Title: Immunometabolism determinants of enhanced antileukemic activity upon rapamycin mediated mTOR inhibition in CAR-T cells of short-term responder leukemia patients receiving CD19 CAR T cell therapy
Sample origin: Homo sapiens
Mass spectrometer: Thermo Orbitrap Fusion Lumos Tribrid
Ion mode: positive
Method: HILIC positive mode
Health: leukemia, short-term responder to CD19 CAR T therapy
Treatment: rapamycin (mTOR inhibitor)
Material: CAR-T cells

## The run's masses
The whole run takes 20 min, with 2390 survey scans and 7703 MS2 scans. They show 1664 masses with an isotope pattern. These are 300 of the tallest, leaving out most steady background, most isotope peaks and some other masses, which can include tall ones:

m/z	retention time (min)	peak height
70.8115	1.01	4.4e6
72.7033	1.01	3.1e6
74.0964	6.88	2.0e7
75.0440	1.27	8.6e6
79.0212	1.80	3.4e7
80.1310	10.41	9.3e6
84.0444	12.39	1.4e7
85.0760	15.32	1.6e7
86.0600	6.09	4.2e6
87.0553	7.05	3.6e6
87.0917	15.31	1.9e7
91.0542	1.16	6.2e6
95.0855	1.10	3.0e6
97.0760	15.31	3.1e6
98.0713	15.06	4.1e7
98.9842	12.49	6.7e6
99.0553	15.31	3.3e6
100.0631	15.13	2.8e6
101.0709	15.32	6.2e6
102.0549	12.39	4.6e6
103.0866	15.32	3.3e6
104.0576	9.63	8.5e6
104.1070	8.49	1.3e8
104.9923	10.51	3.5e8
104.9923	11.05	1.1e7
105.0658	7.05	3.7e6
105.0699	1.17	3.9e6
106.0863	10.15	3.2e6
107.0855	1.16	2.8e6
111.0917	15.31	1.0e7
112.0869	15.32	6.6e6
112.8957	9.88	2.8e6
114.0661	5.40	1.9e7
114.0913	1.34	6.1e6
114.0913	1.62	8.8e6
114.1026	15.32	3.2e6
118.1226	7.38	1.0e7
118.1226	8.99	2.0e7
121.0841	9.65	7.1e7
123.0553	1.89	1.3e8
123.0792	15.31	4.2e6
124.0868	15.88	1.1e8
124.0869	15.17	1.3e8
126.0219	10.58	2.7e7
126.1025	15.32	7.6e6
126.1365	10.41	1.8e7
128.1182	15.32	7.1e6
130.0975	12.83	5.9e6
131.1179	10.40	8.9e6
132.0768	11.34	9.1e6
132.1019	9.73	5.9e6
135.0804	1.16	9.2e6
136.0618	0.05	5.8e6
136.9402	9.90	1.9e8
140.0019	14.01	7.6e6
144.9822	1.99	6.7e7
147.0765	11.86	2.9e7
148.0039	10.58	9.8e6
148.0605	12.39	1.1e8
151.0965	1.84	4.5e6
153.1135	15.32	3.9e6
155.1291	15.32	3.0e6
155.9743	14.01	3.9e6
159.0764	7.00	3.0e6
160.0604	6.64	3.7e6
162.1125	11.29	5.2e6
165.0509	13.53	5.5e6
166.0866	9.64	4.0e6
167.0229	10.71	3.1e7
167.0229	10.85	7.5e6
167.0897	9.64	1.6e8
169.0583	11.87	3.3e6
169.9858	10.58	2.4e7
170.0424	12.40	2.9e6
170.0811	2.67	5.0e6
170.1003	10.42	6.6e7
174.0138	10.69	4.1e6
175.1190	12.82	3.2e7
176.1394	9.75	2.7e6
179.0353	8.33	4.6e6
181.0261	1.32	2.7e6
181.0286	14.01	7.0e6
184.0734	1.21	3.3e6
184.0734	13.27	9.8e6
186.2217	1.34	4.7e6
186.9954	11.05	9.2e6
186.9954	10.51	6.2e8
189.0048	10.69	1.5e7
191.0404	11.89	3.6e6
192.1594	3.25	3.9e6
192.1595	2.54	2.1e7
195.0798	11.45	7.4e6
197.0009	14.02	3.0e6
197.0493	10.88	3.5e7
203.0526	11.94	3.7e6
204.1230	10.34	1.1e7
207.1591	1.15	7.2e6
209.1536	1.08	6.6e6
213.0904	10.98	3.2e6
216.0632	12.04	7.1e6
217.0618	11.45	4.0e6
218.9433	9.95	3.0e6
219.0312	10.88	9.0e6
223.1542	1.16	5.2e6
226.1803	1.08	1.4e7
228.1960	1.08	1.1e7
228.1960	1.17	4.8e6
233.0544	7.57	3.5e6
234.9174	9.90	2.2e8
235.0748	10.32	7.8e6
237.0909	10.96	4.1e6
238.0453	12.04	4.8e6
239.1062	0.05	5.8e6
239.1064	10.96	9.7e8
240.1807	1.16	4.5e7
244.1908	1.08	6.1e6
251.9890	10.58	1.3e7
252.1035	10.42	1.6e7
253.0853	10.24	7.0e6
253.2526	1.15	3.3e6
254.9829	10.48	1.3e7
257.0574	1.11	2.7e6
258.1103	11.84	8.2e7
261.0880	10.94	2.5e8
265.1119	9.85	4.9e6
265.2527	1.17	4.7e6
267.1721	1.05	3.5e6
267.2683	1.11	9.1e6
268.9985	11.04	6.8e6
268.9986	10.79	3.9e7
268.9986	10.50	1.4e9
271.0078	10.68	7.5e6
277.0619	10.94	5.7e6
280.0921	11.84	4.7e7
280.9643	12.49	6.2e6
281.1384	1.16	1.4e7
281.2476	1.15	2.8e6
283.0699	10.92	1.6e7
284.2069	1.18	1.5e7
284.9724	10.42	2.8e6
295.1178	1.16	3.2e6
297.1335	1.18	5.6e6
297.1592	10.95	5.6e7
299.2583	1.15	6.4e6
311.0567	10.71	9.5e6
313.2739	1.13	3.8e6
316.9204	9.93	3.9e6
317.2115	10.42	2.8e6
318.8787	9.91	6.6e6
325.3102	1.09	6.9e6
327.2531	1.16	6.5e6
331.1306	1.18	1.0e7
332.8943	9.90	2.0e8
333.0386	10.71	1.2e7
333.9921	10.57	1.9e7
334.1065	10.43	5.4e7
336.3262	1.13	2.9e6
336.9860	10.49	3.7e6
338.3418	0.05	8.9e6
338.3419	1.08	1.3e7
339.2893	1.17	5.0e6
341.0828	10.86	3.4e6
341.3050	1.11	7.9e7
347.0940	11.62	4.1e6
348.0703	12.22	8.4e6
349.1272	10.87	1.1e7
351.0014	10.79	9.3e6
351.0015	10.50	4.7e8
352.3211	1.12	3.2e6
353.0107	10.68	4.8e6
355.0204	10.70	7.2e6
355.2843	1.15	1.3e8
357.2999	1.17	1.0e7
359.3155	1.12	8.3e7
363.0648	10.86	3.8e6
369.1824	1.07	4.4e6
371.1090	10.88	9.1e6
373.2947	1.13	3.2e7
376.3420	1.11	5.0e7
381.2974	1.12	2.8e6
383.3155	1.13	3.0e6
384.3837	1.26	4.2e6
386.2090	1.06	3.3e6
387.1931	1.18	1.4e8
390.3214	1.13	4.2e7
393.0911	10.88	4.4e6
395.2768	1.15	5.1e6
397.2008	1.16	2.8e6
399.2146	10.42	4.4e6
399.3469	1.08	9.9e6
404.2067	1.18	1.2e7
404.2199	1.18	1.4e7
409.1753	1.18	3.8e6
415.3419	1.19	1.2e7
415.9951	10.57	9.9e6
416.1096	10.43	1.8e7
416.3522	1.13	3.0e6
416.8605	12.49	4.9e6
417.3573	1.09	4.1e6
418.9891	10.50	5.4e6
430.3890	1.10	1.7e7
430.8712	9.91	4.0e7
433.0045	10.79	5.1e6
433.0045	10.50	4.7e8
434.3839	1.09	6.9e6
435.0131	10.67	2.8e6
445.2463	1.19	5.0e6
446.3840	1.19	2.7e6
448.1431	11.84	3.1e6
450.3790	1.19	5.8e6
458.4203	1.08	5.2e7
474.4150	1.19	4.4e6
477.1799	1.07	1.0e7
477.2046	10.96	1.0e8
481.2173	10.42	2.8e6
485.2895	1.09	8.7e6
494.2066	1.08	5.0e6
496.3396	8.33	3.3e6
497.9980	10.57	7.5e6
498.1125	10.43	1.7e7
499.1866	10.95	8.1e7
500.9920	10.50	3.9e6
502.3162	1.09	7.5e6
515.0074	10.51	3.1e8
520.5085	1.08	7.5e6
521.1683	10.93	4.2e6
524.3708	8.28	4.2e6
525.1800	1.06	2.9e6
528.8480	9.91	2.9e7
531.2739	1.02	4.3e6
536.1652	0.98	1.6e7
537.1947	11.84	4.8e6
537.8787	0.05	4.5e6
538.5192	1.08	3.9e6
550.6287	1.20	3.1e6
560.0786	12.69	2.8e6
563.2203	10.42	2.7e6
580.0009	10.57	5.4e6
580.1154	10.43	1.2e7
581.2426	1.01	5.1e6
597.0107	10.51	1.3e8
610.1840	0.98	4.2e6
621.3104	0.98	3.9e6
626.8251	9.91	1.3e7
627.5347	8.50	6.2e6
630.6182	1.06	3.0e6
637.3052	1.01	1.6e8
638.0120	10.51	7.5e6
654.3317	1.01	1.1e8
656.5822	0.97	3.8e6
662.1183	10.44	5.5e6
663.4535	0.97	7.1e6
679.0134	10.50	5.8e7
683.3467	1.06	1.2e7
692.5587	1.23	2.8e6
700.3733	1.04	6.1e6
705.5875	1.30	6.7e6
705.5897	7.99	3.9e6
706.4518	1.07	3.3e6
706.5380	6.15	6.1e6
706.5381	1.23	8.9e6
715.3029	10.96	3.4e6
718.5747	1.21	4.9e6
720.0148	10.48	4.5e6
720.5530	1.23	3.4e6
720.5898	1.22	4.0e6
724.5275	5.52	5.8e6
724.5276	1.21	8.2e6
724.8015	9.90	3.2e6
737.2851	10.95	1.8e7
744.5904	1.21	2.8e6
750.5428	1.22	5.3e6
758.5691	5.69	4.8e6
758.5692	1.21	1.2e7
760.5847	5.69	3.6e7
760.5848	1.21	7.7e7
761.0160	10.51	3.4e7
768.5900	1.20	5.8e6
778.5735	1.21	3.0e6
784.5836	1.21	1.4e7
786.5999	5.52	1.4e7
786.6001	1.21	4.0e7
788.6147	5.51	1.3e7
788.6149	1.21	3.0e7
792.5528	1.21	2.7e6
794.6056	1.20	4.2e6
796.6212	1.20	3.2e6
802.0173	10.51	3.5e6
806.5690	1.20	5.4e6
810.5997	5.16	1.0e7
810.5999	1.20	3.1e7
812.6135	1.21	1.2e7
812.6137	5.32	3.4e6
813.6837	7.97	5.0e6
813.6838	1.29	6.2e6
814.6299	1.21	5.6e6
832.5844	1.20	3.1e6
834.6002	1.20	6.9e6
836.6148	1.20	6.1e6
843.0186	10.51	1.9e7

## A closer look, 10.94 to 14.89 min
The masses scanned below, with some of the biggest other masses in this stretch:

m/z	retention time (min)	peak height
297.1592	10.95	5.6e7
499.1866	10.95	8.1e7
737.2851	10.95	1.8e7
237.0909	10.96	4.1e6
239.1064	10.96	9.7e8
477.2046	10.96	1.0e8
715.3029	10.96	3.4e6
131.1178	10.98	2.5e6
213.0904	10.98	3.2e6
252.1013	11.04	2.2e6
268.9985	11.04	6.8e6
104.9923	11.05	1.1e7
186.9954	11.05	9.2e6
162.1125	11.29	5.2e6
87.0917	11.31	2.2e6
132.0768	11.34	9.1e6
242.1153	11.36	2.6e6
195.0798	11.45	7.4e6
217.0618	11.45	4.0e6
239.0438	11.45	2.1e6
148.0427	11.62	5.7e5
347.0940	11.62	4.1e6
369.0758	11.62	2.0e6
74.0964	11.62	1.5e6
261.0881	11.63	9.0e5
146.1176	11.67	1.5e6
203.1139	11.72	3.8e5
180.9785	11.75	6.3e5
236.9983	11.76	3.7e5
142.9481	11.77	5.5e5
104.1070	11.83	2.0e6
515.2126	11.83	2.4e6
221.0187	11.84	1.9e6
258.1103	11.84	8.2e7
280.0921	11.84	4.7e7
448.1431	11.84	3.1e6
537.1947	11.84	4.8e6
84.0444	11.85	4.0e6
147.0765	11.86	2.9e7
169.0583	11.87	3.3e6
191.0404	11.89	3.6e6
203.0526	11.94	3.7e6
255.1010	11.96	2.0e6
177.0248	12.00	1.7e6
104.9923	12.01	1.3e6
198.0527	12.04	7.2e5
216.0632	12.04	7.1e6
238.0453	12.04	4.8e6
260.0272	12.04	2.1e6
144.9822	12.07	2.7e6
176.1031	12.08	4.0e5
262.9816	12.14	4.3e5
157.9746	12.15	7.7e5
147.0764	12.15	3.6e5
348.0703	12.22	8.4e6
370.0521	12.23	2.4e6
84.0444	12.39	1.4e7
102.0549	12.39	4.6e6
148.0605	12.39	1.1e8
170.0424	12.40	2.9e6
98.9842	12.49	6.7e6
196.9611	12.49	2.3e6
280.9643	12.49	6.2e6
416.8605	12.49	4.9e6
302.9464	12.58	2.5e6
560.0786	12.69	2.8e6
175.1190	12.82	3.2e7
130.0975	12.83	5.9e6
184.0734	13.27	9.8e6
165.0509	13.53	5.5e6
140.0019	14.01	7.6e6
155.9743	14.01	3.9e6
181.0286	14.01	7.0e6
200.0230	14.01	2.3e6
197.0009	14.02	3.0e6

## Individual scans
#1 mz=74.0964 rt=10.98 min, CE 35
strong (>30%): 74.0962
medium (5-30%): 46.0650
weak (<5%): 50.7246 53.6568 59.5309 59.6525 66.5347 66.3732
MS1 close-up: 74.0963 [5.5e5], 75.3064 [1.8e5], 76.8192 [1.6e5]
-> Composition C4H12N+; not identified further. A better scan would help confirm this. Estimated probability 0.98.
Peak assignments: 46.0650 C2H8N+ loss of C2H4 | 74.0962 precursor

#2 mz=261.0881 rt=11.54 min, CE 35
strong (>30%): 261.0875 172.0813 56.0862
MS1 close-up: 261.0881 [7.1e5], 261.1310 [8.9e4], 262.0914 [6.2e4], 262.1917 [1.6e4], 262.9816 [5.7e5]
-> Ion C8H18N2NaO4S+, likely [M+Na]+ of C8H18N2O4S; structure open. A better scan would help confirm this. Estimated probability 0.80.
Possible structures for C8H18N2O4S [M+Na]+ (probability): 0.23 4-(2-Hydroxyethyl)-1-piperazineethanesulfonic acid, O=S(=O)(O)CCN1CCN(CCO)CC1 | 0.03 CC(=O)NCCCN(C)CCS(=O)(=O)O (in silico) | 0.74 not listed

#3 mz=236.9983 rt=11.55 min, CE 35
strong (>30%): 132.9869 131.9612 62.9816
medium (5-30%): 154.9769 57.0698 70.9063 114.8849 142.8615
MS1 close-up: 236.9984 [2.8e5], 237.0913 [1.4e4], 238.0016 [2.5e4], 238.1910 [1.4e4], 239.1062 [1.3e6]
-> Likely inorganic or metal-containing ion. Estimated probability 0.80.

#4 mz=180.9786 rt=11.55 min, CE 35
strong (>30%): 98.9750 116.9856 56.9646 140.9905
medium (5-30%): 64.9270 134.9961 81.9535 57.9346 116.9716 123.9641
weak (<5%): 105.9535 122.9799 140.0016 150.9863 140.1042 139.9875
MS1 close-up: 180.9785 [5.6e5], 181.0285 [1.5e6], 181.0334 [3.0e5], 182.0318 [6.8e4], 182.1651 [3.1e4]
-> Likely inorganic or metal-containing ion. Estimated probability 0.80. The spectrum may be mixed.

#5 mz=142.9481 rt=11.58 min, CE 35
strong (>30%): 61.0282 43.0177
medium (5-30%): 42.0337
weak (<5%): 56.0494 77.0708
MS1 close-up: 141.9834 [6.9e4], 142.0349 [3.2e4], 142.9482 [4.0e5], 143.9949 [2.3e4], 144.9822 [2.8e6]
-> No confident match or formula.

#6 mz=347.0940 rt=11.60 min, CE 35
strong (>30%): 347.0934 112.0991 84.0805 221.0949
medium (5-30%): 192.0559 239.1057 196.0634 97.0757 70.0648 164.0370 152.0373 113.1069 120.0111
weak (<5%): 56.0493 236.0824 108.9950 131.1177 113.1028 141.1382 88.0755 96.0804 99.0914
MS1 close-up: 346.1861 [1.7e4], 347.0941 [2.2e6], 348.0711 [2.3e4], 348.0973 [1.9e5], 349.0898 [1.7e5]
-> Ion C10H23N2O7S2+, likely [M+H]+ of C10H22N2O7S2; structure open. Estimated probability 0.97. Class: Diazinanes.
Peak assignments: 56.0493 C3H6N+ | 70.0648 C4H8N+ | 84.0805 C5H10N+ | 97.0757 C5H9N2+ | 108.9950 C2H5O3S+ | 113.1069 C6H13N2+ | 120.0111 C3H6NO2S+ | 131.1177 C6H15N2O+ | 141.1382 C8H17N2+ | 152.0373 C4H10NO3S+ | 164.0370 C5H10NO3S+ | 196.0634 C6H14NO4S+ | 221.0949 C8H17N2O3S+ | 239.1057 C8H19N2O4S+ | 347.0934 precursor
Possible structures for C10H22N2O7S2 [M+H]+ (probability): 0.21 O=S(=O)(O)CCOCCN1CCN(CCS(=O)(=O)O)CC1 (in silico) | 0.05 O=S(=O)(O)CCOS(=O)(=O)CCN1CCN(CCO)CC1 | 0.74 not listed

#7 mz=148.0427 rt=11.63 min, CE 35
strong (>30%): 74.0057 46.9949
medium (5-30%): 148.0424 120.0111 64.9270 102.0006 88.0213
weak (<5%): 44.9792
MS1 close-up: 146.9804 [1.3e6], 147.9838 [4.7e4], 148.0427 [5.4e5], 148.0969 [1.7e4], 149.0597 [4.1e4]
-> Composition C5H10NO2S+; not identified further. Estimated probability 0.99.
Peak assignments: 46.9949 CH3S+ | 74.0057 C2H4NS+ loss of C3H6O2 | 88.0213 C3H6NS+ loss of C2H4O2 | 102.0006 C3H4NOS+ loss of C2H6O | 120.0111 C3H6NO2S+ loss of C2H4 | 148.0424 precursor

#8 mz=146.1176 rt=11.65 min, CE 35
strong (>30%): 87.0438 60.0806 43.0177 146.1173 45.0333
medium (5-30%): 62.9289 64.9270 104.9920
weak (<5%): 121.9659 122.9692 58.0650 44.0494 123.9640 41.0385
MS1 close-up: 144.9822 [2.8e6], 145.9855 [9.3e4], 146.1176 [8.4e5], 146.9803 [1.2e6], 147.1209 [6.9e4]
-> Ion C7H16NO2+, likely [M]+ of C7H16NO2; structure open. Estimated probability 0.99.
Peak assignments: 43.0177 C2H3O+ | 45.0333 C2H5O+ | 60.0806 C3H10N+ loss of C4H6O2 | 87.0438 C4H7O2+ loss of C3H9N | 146.1173 precursor
Possible structures for C7H16NO2 [M]+ (probability): 0.30 Acetylcholine, CC(=O)OCC[N+](C)(C)C | 0.12 1-acetyloxyethyl(trimethyl)azanium, CC(=O)OC(C)[N+](C)(C)C | 0.10 Deoxycarnitine, C[N+](C)(C)CCCC(=O)O | 0.06 2-formyloxypropyl(trimethyl)azanium, CC(C[N+](C)(C)C)OC=O | 0.42 not listed

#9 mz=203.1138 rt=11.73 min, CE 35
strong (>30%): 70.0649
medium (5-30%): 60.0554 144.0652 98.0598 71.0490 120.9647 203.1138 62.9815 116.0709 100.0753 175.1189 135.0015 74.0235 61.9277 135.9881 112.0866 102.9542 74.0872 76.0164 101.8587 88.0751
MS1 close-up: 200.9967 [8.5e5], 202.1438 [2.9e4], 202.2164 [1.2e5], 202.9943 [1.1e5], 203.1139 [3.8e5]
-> Composition C7H15N4O3+; not identified further. Estimated probability 0.96.
Peak assignments: 70.0649 C4H8N+ | 71.0490 C4H7O+ | 74.0235 C2H4NO2+ | 88.0751 C4H10NO+ | 98.0598 C5H8NO+ | 100.0753 C5H10NO+ | 112.0866 C5H10N3+ loss of C2H5NO3 | 116.0709 C5H10NO2+ loss of C2H5N3O | 144.0652 C6H10NO3+ loss of CH5N3 | 175.1189 C6H15N4O2+ loss of CO | 203.1138 precursor

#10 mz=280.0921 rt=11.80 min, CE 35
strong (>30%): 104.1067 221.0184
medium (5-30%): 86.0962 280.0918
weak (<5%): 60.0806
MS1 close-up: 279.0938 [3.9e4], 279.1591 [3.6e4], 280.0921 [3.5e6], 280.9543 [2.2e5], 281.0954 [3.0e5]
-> Putatively Glycero-3-phosphocholine (C8H20NO6P, [M+Na]+): C[N+](C)(C)CCOP(=O)([O-])OCC(O)CO.
Peak assignments: 60.0806 C3H10N+ protonated trimethylamine | 86.0962 C5H12N+ | 104.1067 C5H14NO+ choline | 221.0184 C5H11NaO6P+ (*CCOP(=O)([O-])OCC(O)CO) | 280.0918 precursor

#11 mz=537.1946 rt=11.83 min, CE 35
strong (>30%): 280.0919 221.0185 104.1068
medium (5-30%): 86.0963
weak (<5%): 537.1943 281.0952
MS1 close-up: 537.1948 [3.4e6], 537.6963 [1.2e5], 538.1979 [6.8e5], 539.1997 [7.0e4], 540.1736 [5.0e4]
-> Appears at about the same time as scan 10, and together they fit one molecule, C8H20NO6P, as [M+Na]+ there and [2M+Na]+ here. That would make the ion C16H40N2NaO12P2+.
Peak assignments: 86.0963 C5H12N+ | 104.1068 C5H14NO+ | 280.0919 C8H20NNaO6P+ | 537.1943 precursor

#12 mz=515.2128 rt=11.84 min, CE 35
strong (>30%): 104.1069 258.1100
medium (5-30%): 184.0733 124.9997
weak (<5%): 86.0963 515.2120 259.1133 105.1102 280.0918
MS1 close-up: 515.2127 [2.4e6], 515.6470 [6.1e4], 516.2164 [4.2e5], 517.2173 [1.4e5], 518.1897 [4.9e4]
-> Appears at about the same time as scan 10, and together they fit one molecule, C8H20NO6P, as [M+Na]+ there and [2M+H]+ here. The ion is then C16H41N2O12P2+.
Peak assignments: 86.0963 C5H12N+ | 104.1069 C5H14NO+ | 124.9997 C2H6O4P+ | 184.0733 C5H15NO4P+ | 258.1100 C8H21NO6P+ | 515.2120 precursor

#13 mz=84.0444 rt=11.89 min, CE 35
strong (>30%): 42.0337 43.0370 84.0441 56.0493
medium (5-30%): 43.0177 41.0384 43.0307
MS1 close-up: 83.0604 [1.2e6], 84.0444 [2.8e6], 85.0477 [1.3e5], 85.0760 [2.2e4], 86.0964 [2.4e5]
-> Composition C4H6NO+; not identified further. May be an in-source fragment. Estimated probability 0.97.
Peak assignments: 41.0384 C3H5+ loss of HNCO | 42.0337 C2H4N+ loss of C2H2O | 43.0177 C2H3O+ loss of C2H3N | 56.0493 C3H6N+ loss of CO | 84.0441 precursor

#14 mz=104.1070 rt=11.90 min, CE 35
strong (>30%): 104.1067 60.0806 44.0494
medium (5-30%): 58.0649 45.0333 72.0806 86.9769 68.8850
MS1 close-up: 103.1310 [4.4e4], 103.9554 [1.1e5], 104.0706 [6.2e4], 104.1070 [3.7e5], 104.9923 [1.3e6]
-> Comes out with scan 10, whose fragments include this mass, so it may be a piece formed before the scan. From this scan alone: Composition C5H14NO+; not identified further. Estimated probability 1.00. Class: Organonitrogen compounds. May be an in-source fragment.
Peak assignments: 44.0494 C2H6N+ loss of C3H8O | 45.0333 C2H5O+ loss of C3H9N | 58.0649 C3H8N+ loss of C2H6O | 60.0806 C3H10N+ loss of C2H4O | 72.0806 C4H10N+ loss of CH4O | 104.1067 precursor

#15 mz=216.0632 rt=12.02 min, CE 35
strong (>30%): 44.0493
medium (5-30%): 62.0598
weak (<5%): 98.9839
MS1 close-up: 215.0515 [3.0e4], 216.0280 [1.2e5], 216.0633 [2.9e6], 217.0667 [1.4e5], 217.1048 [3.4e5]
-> Likely glycerol-3-phosphoethanolamine, NCCOP(=O)(O)OCC(O)CO (C5H14NO6P, [M+H]+). Estimated probability 0.77.
Peak assignments: 44.0493 C2H6N+ | 62.0598 C2H8NO+
Possible structures for C5H14NO6P [M+H]+ (probability): 0.77 glycerol-3-phosphoethanolamine, NCCOP(=O)(O)OCC(O)CO | 0.23 not listed

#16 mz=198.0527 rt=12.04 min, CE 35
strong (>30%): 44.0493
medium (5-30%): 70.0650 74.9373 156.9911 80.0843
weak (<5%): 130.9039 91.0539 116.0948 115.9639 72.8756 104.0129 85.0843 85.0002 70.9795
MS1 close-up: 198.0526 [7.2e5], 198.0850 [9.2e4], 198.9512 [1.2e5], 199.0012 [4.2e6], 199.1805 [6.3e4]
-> Composition C5H13NO5P+; not identified further. Another ion of the same compound would help confirm this. Estimated probability 0.93.
Peak assignments: 44.0493 C2H6N+ | 70.0650 C4H8N+

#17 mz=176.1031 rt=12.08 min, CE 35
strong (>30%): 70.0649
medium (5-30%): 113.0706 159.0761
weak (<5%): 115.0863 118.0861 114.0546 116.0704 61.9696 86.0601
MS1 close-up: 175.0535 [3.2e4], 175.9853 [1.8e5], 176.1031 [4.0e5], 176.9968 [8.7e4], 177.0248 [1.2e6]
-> Citrulline, C6H13N3O3, [M+H]+, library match (level 2). SMILES N=C(O)NCCCC(N)C(=O)O No standard was run, so an isomer is possible.
Peak assignments: 70.0649 C4H8N+ | 86.0601 C4H8NO+ loss of C2H6N2O2 | 113.0706 C5H9N2O+ loss of CH5NO2 | 114.0546 C5H8NO2+ loss of CH6N2O | 115.0863 C5H11N2O+ loss of CH3NO2 | 116.0704 C5H10NO2+ (*CCCC(N)C(=O)O) | 159.0761 C6H11N2O3+ loss of NH3

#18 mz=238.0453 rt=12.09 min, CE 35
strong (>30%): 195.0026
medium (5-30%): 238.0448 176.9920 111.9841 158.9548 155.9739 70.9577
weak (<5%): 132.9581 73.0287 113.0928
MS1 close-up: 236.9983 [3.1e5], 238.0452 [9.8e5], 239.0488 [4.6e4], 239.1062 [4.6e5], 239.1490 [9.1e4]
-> Elutes with scan 15, and the two masses fit one molecule, C5H14NO6P, as [M+H]+ there and [M+Na]+ here. [M+Na]+ of C5H14NO6P; best candidate, uncertain: glycerol-3-phosphoethanolamine, NCCOP(=O)(O)OCC(O)CO. Estimated probability 0.59.
Peak assignments: 73.0287 C3H5O2+ | 176.9920 C3H7NaO5P+ loss of C2H7NO | 195.0026 C3H9NaO6P+ loss of C2H5N | 238.0448 precursor
Possible structures for C5H14NO6P [M+Na]+ (probability): 0.59 glycerol-3-phosphoethanolamine, NCCOP(=O)(O)OCC(O)CO | 0.41 not listed

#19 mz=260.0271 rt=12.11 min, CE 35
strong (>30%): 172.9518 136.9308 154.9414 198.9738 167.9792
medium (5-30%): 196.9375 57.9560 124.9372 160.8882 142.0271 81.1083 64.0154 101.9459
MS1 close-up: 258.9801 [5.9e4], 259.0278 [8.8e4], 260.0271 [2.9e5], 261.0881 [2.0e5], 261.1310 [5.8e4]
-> Elutes with scan 15, and together they fit one molecule, C5H14NO6P, as [M+H]+ there and [M+2Na-H]+ here. Going by this scan only: Likely inorganic or metal-containing ion. Estimated probability 0.80.

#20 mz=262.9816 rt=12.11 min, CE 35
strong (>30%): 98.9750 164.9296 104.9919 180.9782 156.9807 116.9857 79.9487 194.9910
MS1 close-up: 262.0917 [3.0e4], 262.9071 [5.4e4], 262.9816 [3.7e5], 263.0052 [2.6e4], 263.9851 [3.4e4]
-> Likely inorganic or metal-containing ion. Estimated probability 0.80.

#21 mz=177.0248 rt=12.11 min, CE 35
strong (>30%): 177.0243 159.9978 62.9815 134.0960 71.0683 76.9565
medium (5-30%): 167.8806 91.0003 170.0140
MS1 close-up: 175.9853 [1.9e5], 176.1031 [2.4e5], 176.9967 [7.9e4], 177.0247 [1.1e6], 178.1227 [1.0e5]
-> Losses from the precursor: NH3 to 159.9978.

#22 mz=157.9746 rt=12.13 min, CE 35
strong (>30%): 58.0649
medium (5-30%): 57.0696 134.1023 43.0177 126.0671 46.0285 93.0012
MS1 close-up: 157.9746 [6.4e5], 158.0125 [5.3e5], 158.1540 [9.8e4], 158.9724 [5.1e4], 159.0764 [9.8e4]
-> No confident match or formula. The spectrum may be mixed.

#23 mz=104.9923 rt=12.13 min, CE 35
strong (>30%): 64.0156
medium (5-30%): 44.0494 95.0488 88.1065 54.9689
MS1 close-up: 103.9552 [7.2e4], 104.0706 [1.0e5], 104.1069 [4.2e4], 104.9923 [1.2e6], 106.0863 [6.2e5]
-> No confident match or formula.

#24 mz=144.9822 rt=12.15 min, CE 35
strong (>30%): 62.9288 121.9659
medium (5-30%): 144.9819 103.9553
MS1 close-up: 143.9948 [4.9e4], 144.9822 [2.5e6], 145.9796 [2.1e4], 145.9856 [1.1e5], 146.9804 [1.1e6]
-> Likely inorganic or metal-containing ion. Estimated probability 0.80.

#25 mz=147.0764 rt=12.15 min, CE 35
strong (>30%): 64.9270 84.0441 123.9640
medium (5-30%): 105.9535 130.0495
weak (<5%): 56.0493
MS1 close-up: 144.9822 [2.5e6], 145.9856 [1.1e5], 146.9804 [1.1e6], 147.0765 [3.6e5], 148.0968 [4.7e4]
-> Composition C5H11N2O3+; not identified further. Some main peaks are unassigned, so the spectrum may be mixed. The spectrum may be mixed.

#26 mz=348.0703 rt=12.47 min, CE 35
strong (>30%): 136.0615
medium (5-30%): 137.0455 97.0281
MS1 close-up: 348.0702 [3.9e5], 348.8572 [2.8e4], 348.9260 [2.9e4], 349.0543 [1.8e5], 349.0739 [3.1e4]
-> Likely adenosine 5'-monophosphate, Nc1ncnc2c1ncn2C1OC(COP(=O)(O)O)C(O)C1O (C10H14N5O7P, [M+H]+). Estimated probability 0.71. Class: Purine nucleotides.
Peak assignments: 97.0281 C5H5O2+ | 136.0615 C5H6N5+ protonated adenine | 137.0455 C5H5N4O+
Possible structures for C10H14N5O7P [M+H]+ (probability): 0.71 adenosine 5'-monophosphate, Nc1ncnc2c1ncn2C1OC(COP(=O)(O)O)C(O)C1O | 0.03 3'-AMP, Nc1ncnc2c1ncn2C1OC(CO)C(OP(=O)(O)O)C1O | 0.26 not listed

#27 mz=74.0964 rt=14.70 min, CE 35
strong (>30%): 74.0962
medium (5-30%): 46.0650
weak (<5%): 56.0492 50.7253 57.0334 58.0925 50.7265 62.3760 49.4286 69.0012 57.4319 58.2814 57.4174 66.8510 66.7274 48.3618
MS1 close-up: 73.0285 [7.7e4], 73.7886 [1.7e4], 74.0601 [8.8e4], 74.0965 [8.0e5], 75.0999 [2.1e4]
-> Composition C4H12N+; not identified further. May be an in-source fragment. Estimated probability 1.00.
Peak assignments: 46.0650 C2H8N+ loss of C2H4 | 74.0962 precursor

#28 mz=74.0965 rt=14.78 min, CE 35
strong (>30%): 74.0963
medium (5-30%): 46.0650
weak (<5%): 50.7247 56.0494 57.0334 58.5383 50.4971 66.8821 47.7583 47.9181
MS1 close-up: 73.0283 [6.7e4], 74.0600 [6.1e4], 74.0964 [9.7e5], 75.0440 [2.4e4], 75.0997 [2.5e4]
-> Composition C4H12N+; not identified further. Estimated probability 1.00. Class: Organonitrogen compounds. May be an in-source fragment.
Peak assignments: 46.0650 C2H8N+ loss of C2H4 | 74.0963 precursor

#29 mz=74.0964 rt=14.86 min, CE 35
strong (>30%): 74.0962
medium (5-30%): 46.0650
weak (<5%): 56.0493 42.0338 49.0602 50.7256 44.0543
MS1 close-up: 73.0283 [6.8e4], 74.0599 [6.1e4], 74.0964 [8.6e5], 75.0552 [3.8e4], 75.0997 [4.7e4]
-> Composition C4H12N+; not identified further. May be an in-source fragment. Estimated probability 1.00.
Peak assignments: 46.0650 C2H8N+ loss of C2H4 | 74.0962 precursor

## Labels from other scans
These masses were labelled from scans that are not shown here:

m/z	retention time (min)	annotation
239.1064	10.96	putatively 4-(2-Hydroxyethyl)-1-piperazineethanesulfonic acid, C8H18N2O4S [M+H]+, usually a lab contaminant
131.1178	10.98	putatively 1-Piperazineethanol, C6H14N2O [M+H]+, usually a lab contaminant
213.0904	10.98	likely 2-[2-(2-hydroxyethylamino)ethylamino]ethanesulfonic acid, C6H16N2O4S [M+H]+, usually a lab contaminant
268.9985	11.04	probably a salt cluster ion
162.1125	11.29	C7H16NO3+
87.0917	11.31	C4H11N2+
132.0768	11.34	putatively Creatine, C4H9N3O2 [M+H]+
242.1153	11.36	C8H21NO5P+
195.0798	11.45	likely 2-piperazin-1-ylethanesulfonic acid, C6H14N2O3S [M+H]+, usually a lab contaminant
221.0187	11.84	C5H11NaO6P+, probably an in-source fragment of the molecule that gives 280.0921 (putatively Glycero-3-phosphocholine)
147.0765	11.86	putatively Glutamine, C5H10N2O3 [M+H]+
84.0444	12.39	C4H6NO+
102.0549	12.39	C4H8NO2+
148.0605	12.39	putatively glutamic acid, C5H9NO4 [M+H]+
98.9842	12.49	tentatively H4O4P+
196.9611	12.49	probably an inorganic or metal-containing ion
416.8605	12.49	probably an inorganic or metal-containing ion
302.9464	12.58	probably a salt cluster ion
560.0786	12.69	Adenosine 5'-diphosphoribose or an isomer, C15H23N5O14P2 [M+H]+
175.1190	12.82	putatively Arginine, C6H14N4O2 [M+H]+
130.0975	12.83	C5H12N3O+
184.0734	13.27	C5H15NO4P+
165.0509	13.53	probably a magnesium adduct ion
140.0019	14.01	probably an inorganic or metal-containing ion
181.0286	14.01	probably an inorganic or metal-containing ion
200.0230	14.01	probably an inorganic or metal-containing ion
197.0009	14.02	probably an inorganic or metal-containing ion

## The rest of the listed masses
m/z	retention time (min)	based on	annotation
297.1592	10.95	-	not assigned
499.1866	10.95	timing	probably [2M+Na]+ of the molecule that gives 239.1064 (C8H18N2O4S), usually a lab contaminant
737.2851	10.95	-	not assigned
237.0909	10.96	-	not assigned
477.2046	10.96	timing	probably [2M+H]+ of the molecule that gives 239.1064 (C8H18N2O4S), usually a lab contaminant
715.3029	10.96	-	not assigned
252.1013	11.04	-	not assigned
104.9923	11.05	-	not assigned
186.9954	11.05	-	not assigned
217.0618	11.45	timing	probably [M+Na]+ of the molecule that gives 195.0798 (likely 2-piperazin-1-ylethanesulfonic acid), usually a lab contaminant
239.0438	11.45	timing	probably [M+2Na-H]+ of the molecule that gives 195.0798 (likely 2-piperazin-1-ylethanesulfonic acid), usually a lab contaminant
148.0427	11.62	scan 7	C5H10NO2S+
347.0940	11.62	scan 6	probably C10H22N2O7S2 [M+H]+
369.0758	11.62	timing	probably [M+Na]+ of the molecule that gives 347.0940 (C10H22N2O7S2)
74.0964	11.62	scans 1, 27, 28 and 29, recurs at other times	probably C4H12N+ (perhaps background, or a peak's tail)
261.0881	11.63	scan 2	probably C8H18N2O4S [M+Na]+
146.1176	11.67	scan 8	probably C7H16NO2 [M]+
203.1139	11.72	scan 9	C7H15N4O3+
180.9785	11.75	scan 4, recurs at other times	probably an inorganic or metal-containing ion (perhaps background, or a peak's tail)
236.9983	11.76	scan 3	probably an inorganic or metal-containing ion
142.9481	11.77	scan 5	not assigned
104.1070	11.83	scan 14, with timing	C5H14NO+, probably an in-source fragment of the molecule that gives 280.0921 (putatively Glycero-3-phosphocholine)
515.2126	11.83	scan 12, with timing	probably [2M+H]+ of the molecule that gives 280.0921 (putatively Glycero-3-phosphocholine)
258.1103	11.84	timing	probably [M+H]+ of the molecule that gives 280.0921 (putatively Glycero-3-phosphocholine)
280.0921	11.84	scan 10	putatively Glycero-3-phosphocholine, C8H20NO6P [M+Na]+
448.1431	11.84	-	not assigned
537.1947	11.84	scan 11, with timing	probably [2M+Na]+ of the molecule that gives 280.0921 (putatively Glycero-3-phosphocholine)
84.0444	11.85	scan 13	C4H6NO+
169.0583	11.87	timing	probably [M+Na]+ of the molecule that gives 147.0765 (putatively Glutamine)
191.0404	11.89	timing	probably [M+2Na-H]+ of the molecule that gives 147.0765 (putatively Glutamine)
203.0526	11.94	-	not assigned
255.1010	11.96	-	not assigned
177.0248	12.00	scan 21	not assigned
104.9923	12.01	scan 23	not assigned
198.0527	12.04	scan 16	probably C5H13NO5P+
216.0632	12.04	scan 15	likely glycerol-3-phosphoethanolamine, C5H14NO6P [M+H]+
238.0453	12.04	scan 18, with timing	probably [M+Na]+ of the molecule that gives 216.0632 (likely glycerol-3-phosphoethanolamine)
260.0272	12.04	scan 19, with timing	probably [M+2Na-H]+ of the molecule that gives 216.0632 (likely glycerol-3-phosphoethanolamine)
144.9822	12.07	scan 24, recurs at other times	probably an inorganic or metal-containing ion (perhaps background, or a peak's tail)
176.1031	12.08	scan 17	putatively Citrulline, C6H13N3O3 [M+H]+
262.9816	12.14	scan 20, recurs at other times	probably an inorganic or metal-containing ion (perhaps background, or a peak's tail)
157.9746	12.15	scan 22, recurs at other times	not assigned (perhaps background, or a peak's tail)
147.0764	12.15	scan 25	probably C5H11N2O3+ (the spectrum may be mixed)
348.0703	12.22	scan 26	likely adenosine 5'-monophosphate, C10H14N5O7P [M+H]+
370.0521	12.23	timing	probably [M+Na]+ of the molecule that gives 348.0703 (likely adenosine 5'-monophosphate)
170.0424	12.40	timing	probably [M+Na]+ of the molecule that gives 148.0605 (putatively glutamic acid)
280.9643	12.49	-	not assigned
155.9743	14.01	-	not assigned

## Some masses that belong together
- At 10.96 min, 3 masses probably come from one molecule, putatively 4-(2-Hydroxyethyl)-1-piperazineethanesulfonic acid (C8H18N2O4S), usually a lab contaminant: 239.1064 [M+H]+, 477.2046 [2M+H]+ and 499.1866 [2M+Na]+.
- At 11.45 min, 3 masses probably come from one molecule, likely 2-piperazin-1-ylethanesulfonic acid (C6H14N2O3S), usually a lab contaminant: 195.0798 [M+H]+, 217.0618 [M+Na]+ and 239.0438 [M+2Na-H]+.
- At 11.62 min, 2 masses probably come from one molecule, C10H22N2O7S2: 347.0940 [M+H]+ and 369.0758 [M+Na]+.
- At 11.84 min, 6 masses probably come from one molecule, putatively Glycero-3-phosphocholine (C8H20NO6P): 280.0921 [M+Na]+, 258.1103 [M+H]+, 515.2126 [2M+H]+, 537.1947 [2M+Na]+, 104.1070 fragment and 221.0187 fragment.
- At 11.86 min, 3 masses probably come from one molecule, putatively Glutamine (C5H10N2O3): 147.0765 [M+H]+, 169.0583 [M+Na]+ and 191.0404 [M+2Na-H]+.
- At 12.04 min, 3 masses probably come from one molecule, likely glycerol-3-phosphoethanolamine (C5H14NO6P): 216.0632 [M+H]+, 238.0453 [M+Na]+ and 260.0272 [M+2Na-H]+.
- At 12.22 min, 2 masses probably come from one molecule, likely adenosine 5'-monophosphate (C10H14N5O7P): 348.0703 [M+H]+ and 370.0521 [M+Na]+.
- At 12.39 min, 2 masses probably come from one molecule, putatively glutamic acid (C5H9NO4): 148.0605 [M+H]+ and 170.0424 [M+Na]+.